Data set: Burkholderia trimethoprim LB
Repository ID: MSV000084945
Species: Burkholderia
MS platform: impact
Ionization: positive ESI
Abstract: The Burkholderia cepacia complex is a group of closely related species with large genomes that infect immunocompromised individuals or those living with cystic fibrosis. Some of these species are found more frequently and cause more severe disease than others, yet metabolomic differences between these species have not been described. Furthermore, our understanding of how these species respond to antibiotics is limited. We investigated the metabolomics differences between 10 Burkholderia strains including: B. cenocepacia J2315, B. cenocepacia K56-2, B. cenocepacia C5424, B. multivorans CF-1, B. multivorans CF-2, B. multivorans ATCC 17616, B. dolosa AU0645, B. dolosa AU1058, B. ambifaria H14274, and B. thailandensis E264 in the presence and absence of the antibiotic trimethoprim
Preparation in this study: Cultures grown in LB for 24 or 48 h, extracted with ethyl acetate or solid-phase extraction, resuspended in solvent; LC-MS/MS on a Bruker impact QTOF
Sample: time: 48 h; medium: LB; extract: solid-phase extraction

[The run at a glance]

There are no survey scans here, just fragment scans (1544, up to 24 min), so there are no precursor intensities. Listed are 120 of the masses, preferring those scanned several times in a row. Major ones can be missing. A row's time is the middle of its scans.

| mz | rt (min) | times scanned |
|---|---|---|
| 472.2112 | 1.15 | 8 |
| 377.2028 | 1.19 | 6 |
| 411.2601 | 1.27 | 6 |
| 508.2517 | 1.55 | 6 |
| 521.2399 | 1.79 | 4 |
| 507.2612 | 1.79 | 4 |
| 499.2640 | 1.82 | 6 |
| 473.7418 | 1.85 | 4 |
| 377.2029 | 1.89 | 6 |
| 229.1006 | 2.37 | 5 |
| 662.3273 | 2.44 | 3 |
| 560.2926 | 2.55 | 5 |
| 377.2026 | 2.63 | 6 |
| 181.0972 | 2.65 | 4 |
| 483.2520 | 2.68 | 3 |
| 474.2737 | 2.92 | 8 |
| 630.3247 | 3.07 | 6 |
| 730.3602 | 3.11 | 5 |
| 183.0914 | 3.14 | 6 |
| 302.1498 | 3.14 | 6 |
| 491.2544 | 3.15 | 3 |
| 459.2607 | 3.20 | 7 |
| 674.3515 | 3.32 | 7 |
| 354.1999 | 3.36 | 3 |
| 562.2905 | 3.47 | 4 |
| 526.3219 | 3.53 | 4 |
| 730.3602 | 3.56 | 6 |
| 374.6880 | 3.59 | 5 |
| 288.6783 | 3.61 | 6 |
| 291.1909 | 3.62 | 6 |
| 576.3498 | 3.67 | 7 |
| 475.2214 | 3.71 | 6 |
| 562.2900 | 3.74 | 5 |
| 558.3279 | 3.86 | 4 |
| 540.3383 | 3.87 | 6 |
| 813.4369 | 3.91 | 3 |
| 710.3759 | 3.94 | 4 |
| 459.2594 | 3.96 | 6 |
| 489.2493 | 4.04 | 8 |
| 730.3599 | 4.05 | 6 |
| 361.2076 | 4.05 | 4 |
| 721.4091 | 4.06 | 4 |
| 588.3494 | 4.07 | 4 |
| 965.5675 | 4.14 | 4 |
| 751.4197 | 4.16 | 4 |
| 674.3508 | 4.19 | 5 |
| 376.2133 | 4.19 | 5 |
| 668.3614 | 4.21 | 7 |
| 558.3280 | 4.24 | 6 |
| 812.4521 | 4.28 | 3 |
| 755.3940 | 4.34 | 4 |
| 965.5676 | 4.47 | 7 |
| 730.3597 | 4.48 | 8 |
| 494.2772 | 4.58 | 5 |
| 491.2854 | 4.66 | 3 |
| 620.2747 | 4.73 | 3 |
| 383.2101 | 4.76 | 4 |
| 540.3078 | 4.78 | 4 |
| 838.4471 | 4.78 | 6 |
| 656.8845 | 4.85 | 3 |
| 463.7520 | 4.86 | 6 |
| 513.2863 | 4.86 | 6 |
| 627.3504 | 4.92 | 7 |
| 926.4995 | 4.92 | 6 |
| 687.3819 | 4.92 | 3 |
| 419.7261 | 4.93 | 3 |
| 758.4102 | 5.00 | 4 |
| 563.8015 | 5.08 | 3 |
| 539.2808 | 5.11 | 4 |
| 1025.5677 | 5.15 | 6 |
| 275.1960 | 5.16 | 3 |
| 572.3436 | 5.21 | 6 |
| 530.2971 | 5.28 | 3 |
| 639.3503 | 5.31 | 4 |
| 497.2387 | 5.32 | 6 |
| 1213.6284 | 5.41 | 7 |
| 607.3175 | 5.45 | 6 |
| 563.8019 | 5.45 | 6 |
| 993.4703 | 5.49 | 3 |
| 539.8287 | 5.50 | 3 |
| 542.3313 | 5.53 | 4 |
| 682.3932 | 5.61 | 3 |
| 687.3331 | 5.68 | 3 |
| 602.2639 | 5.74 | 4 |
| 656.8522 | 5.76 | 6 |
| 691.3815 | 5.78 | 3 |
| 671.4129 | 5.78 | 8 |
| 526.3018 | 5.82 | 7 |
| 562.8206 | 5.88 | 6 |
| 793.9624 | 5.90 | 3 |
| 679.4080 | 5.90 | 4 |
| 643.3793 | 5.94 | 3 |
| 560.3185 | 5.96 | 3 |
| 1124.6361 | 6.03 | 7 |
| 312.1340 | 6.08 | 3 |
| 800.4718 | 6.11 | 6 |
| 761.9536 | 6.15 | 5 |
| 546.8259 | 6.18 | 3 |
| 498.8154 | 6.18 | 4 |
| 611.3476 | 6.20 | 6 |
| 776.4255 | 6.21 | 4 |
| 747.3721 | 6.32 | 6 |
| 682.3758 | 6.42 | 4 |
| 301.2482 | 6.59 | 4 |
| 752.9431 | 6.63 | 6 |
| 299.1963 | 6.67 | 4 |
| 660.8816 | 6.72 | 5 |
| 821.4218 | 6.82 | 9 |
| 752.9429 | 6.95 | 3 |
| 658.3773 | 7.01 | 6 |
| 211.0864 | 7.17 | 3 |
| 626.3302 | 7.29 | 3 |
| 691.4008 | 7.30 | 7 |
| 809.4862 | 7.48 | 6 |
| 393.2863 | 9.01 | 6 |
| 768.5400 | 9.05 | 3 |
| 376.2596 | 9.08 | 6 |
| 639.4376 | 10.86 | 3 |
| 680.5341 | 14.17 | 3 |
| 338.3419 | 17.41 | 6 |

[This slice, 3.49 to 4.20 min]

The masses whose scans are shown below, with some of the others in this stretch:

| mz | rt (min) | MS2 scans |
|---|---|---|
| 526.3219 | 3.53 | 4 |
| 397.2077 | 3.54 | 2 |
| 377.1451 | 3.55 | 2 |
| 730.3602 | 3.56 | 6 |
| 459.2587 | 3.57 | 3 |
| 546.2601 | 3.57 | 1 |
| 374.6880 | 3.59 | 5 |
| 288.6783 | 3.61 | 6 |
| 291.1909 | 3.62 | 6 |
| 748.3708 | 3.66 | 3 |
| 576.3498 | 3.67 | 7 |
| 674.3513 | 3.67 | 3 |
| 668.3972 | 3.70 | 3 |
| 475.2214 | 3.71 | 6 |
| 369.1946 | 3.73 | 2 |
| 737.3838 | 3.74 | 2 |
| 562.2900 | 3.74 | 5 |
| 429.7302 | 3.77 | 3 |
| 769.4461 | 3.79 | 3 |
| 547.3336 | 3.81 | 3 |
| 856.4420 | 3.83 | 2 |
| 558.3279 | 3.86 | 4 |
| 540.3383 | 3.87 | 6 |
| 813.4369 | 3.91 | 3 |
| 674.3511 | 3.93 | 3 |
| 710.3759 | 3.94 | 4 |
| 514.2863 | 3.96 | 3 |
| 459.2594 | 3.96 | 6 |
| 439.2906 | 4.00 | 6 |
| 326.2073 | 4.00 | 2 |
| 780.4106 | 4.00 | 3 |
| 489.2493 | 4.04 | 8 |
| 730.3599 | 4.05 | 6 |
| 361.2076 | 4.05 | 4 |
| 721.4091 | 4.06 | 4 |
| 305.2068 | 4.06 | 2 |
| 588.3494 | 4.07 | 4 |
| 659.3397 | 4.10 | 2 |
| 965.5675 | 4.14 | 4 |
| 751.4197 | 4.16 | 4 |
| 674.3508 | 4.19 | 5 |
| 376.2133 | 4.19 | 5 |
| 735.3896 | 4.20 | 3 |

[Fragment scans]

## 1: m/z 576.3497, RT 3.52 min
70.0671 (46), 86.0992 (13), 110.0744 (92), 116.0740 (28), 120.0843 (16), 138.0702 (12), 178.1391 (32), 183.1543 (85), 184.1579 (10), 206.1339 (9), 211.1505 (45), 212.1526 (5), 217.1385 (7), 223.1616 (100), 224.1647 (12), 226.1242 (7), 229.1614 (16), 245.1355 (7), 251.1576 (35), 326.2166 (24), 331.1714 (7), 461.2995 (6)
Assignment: Composition C28H46N7O6+; not identified further. This scan alone may not settle the call.

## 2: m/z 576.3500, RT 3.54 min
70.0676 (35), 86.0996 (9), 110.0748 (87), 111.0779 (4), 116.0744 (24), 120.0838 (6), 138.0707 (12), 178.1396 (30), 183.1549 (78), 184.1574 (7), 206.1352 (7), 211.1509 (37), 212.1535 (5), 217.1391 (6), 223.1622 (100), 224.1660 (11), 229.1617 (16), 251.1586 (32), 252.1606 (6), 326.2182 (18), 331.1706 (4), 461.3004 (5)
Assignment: Composition C28H46N7O6+; not identified further. This scan alone may not settle the call.

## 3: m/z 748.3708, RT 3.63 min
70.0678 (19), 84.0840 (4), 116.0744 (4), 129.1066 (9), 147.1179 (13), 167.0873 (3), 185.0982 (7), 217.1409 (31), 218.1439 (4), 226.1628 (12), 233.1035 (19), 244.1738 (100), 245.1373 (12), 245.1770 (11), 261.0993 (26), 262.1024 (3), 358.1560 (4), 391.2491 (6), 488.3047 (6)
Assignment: Tentatively CSCCC(NC(=O)C(N)CCC(=O)O)C(=O)N1CCCC1C(=O)NC(Cc1ccccc1)C(=O)N1CCCC1C(=O)NC(CCCCN)C(=O)O or a related isomer (C35H53N7O9S, [M+H]+). This scan alone may not settle the call.
Annotated peaks:
- 147.1179: C11H15+
- 217.1409: C7H17N6O2+
- 233.1035: C11H13N4O2+
- 244.1738: C13H26NOS+

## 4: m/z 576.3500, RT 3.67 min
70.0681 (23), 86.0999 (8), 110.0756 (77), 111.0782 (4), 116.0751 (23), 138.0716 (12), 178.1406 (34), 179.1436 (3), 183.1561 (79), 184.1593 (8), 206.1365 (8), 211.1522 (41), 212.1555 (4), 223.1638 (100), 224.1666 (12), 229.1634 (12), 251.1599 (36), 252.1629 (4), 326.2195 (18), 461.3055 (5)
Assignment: Composition C28H46N7O6+; not identified further. This scan alone may not settle the call.

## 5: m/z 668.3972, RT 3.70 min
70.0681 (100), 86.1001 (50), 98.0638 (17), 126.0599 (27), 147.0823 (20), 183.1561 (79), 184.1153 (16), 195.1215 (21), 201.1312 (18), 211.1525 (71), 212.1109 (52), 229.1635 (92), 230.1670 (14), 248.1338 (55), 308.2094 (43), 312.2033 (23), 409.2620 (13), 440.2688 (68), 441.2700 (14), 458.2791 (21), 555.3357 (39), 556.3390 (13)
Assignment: Composition C31H54N7O9+; not identified further. This scan alone may not settle the call.

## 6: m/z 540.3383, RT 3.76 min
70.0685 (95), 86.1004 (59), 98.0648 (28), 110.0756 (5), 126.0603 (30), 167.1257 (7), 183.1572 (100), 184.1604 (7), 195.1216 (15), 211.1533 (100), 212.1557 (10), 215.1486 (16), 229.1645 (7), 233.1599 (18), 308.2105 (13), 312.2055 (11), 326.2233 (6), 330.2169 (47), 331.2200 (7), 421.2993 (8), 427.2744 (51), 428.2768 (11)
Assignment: Composition C26H46N5O7+; not identified further. This scan alone may not settle the call.

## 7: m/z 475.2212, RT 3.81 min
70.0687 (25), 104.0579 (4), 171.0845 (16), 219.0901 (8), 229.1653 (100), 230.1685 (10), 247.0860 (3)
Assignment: Composition C20H35N4O7S+; not identified further. This scan alone may not settle the call.
Annotated peaks:
- 171.0845: C9H15OS+
- 229.1653: C10H21N4O2+

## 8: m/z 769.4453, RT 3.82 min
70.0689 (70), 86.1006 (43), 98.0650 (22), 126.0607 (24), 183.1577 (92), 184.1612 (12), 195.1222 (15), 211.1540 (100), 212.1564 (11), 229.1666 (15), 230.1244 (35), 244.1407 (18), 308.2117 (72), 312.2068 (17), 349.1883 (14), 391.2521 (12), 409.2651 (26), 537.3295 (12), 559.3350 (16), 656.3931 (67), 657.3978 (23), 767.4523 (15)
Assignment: C35H61N8O11+; most likely C35H60N8O11 as [M+H]+. No structure assigned. This scan alone may not settle the call.
Annotated peaks:
- 195.1222: C8H19O5+
- 211.1540: C8H17N7+•
- 229.1666: C10H21N4O2+
- 230.1244: C8H16N5O3+
- 244.1407: C9H18N5O3+
- 308.2117: C20H26N3+
- 312.2068: C19H26N3O+
- 391.2521: C26H33NO2+•
- 537.3295: C27H45N4O7+
Structure candidates for C35H60N8O11 [M+H]+, most likely first:
- CCC(C)C(N)C(=O)N1CCCC1C(=O)N1CCCC1C(=O)NC(CC(C)C)C(=O)NC(C(=O)NC(CCC(N)=O)C(=O)NC(C(=O)O)C(C)O)C(C)O 0.30
- CCC(C)C(N)C(=O)N1CCCC1C(=O)N1CCCC1C(=O)NC(C(=O)NC(C(=O)NC(CCC(N)=O)C(=O)NC(C(=O)O)C(C)O)C(C)O)C(C)CC (in silico) 0.03
- none of these 0.67

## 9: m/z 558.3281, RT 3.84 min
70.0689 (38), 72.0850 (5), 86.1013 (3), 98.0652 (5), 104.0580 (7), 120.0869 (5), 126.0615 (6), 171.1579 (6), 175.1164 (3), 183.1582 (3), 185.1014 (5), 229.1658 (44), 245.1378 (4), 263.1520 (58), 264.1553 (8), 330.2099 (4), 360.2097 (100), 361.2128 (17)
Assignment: [M+H]+ of C29H43N5O6; probably CC(C)C(N)C(=O)NC(C(=O)N1CCCC1C(=O)N1CCCC1C(=O)NC(Cc1ccccc1)C(=O)O)C(C)C or a near isomer. This scan alone may not settle the call.
Annotated peaks:
- 229.1658: C10H21N4O2+
- 263.1520: C15H21NO3+•
- 360.2097: C25H28O2+•

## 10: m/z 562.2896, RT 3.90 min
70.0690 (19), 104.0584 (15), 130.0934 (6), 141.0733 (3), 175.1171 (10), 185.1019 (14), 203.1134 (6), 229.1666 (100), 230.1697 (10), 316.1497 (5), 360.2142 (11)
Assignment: C24H44N5O8S+; most likely C24H43N5O8S as [M+H]+. No structure assigned. This scan alone may not settle the call.
Annotated peaks:
- 203.1134: C7H15N4O3+
- 229.1666: C10H21N4O2+
- 316.1497: C13H22N3O6+
Structure candidates for C24H43N5O8S [M+H]+, most likely first:
- CSCCC(NC(=O)C(NC(=O)C(N)C(C)O)C(C)O)C(=O)N1CCCC1C(=O)NC(CC(C)C)C(=O)O (in silico) 0.06
- CCC(C)C(NC(=O)C1CCCN1C(=O)C(CCSC)NC(=O)C(NC(=O)C(N)C(C)O)C(C)O)C(=O)O (in silico) 0.04
- none of these 0.90

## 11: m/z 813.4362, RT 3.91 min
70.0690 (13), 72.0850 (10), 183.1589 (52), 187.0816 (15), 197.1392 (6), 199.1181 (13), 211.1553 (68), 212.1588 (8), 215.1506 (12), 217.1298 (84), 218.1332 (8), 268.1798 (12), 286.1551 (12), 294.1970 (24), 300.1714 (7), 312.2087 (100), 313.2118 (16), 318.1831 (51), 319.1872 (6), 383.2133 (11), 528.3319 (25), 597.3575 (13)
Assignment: C36H61N8O13+; most likely C36H60N8O13 as [M+H]+. No structure assigned. This scan alone may not settle the call.
Annotated peaks:
- 197.1392: C9H17N4O+
- 211.1553: C10H19N4O+
- 215.1506: C9H19N4O2+
- 217.1298: C8H17N4O3+
- 286.1551: C16H20N3O2+
- 294.1970: C19H24N3+
- 300.1714: C17H22N3O2+
- 312.2087: C21H28O2+•
- 528.3319: C31H46NO6+

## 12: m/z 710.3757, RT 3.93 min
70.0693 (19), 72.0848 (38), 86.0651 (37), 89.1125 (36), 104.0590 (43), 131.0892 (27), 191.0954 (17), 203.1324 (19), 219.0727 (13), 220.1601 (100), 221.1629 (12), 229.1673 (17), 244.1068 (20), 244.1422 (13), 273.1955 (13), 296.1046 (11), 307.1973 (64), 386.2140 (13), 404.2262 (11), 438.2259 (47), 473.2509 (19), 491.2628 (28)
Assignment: C29H56N7O11S+; most likely C29H55N7O11S as [M+H]+. No structure assigned. This scan alone may not settle the call.
Annotated peaks:
- 131.0892: C7H15S+
- 191.0954: C6H15N4OS+
- 203.1324: C8H19N4S+
- 219.0727: C6H11N4O5+
- 273.1955: C17H25N2O+
- 307.1973: C12H27N4O5+
- 404.2262: C15H30N7O6+
- 473.2509: C22H37N2O9+

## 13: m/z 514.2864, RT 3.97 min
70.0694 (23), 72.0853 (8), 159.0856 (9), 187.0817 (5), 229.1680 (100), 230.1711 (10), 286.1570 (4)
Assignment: C23H40N5O8+; most likely C23H39N5O8 as [M+H]+. No structure assigned. This scan alone may not settle the call.
Annotated peaks:
- 187.0817: C6H11N4O3+

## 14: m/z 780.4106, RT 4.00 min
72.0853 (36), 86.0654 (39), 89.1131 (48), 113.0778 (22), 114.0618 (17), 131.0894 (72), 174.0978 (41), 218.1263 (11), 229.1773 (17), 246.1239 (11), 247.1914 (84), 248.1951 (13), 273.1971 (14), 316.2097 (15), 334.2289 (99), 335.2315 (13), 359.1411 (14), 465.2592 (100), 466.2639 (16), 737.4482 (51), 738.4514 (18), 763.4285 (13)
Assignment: Ion formula probably C31H58N9O14+. This scan alone may not settle the call.
Annotated peaks:
- 174.0978: C5H12N5O2+
- 229.1773: C9H21N6O+
- 246.1239: C13H16N3O2+
- 273.1971: C17H25N2O+
- 316.2097: C12H26N7O3+
- 334.2289: C22H28N3+
- 465.2592: C24H37N2O7+

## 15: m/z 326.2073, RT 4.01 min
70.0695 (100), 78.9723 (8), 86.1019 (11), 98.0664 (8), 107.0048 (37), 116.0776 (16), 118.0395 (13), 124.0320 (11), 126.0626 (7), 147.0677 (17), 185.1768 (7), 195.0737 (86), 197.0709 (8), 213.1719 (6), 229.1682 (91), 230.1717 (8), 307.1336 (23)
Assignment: Composition C16H28N3O4+; not identified further. This scan alone may not settle the call.

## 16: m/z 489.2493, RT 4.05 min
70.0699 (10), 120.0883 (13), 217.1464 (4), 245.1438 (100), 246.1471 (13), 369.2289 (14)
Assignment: Composition C28H33N4O4+; not identified further. This scan alone may not settle the call. Some main peaks are unassigned, so the spectrum may be mixed.

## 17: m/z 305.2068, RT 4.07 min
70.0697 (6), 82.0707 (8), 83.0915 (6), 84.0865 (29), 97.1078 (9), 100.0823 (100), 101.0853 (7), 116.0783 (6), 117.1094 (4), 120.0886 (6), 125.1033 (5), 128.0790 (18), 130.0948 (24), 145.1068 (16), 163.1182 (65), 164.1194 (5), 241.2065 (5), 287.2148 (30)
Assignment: Composition C14H29N2O5+; not identified further. This scan alone may not settle the call. Some main peaks are unassigned, so the spectrum may be mixed.

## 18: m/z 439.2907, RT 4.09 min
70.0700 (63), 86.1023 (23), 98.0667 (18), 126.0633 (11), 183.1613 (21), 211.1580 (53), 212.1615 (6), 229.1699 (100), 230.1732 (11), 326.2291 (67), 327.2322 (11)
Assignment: Composition C22H39N4O5+; not identified further. This scan alone may not settle the call.

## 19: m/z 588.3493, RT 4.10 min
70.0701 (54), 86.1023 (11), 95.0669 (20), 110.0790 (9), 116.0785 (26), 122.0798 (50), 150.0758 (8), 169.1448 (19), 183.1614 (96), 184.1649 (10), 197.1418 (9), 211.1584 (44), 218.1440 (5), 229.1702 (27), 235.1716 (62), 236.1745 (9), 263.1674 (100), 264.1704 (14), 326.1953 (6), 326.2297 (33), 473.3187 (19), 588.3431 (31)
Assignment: Ion formula probably C29H46N7O6+. This scan alone may not settle the call.
Annotated peaks:
- 150.0758: C5H12NO4+
- 169.1448: C8H17N4+
- 183.1614: C9H19N4+
- 229.1702: C15H21N2+
- 263.1674: C19H21N+•

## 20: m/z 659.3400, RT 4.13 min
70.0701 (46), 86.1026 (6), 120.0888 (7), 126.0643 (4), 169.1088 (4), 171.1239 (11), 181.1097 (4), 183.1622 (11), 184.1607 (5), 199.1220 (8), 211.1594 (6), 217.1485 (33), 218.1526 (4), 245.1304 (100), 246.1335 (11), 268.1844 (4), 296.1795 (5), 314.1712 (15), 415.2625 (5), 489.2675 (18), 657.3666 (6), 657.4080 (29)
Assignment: Composition C32H47N6O9+; not identified further. This scan alone may not settle the call.

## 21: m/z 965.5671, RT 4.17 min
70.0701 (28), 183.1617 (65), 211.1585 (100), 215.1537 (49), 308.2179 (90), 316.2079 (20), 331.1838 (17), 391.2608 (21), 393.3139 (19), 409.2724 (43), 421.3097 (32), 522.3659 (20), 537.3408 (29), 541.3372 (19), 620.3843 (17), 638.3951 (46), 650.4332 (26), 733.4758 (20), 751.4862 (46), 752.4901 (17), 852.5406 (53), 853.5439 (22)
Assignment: C45H77N10O13+; most likely C45H76N10O13 as [M+H]+. No structure assigned. This scan alone may not settle the call.
Annotated peaks:
- 215.1537: C14H19N2+
- 308.2179: C13H30N3O5+
- 316.2079: C10H24N10O2+•
- 421.3097: C29H41O2+
Structure candidates for C45H76N10O13 [M+H]+, most likely first:
- CCC(C)C(N)C(=O)N1CCCC1C(=O)N1CCCC1C(=O)NC(CC(C)C)C(=O)NC(C(=O)NC(CCC(N)=O)C(=O)NC(C(=O)N1CCCC1C(=O)NC(C(=O)O)C(C)C)C(C)O)C(C)O 0.42
- none of these 0.58

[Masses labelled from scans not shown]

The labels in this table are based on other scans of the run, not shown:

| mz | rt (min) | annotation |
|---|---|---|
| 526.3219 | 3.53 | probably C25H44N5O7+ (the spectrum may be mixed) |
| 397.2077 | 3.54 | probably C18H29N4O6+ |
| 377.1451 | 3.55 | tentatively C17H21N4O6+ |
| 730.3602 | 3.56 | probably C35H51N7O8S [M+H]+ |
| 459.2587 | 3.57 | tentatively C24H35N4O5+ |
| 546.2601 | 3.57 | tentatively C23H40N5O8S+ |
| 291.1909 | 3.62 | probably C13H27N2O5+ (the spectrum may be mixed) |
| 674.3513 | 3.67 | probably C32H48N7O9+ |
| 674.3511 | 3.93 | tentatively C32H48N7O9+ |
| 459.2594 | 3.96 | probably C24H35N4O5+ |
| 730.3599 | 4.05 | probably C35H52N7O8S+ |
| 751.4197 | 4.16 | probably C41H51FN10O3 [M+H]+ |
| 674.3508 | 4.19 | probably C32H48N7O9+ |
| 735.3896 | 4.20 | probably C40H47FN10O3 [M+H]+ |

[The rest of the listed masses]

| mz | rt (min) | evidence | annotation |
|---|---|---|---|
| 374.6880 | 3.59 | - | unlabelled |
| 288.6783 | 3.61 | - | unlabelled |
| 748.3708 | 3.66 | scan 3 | tentatively CSCCC(NC(=O)C(N)CCC(=O)O)C(=O)N1CCCC1C(=O)NC(Cc1ccccc1)C(=O)N1CCCC1C(=O)NC(CCCCN)C(=O)O or an isomer, C35H53N7O9S [M+H]+ |
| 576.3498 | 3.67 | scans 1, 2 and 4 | probably C28H46N7O6+ |
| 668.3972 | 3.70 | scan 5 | probably C31H54N7O9+ |
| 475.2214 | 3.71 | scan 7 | probably C20H35N4O7S+ |
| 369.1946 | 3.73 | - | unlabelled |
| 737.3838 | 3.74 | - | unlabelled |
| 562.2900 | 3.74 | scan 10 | probably C24H43N5O8S [M+H]+ |
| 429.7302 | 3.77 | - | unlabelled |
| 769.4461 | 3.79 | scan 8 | probably C35H60N8O11 [M+H]+ |
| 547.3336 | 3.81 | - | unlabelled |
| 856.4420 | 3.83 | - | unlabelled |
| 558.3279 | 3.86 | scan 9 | likely CC(C)C(N)C(=O)NC(C(=O)N1CCCC1C(=O)N1CCCC1C(=O)NC(Cc1ccccc1)C(=O)O)C(C)C or an isomer, C29H43N5O6 [M+H]+ |
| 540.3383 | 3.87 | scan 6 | probably C26H46N5O7+ |
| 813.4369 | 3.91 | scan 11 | probably C36H60N8O13 [M+H]+ |
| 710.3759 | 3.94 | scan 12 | probably C29H55N7O11S [M+H]+ |
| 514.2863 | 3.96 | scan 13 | probably C23H39N5O8 [M+H]+ |
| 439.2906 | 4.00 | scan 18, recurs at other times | probably C22H39N4O5+ (perhaps background, or a peak's tail) |
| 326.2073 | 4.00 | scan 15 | probably C16H28N3O4+ |
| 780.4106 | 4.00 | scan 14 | tentatively C31H58N9O14+ |
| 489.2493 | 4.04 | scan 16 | probably C28H33N4O4+ (the spectrum may be mixed) |
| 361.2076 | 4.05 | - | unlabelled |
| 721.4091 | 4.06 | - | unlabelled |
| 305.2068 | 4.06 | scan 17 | probably C14H29N2O5+ (the spectrum may be mixed) |
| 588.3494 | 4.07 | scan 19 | tentatively C29H46N7O6+ |
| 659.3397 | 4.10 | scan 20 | probably C32H47N6O9+ |
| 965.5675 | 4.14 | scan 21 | probably C45H76N10O13 [M+H]+ |
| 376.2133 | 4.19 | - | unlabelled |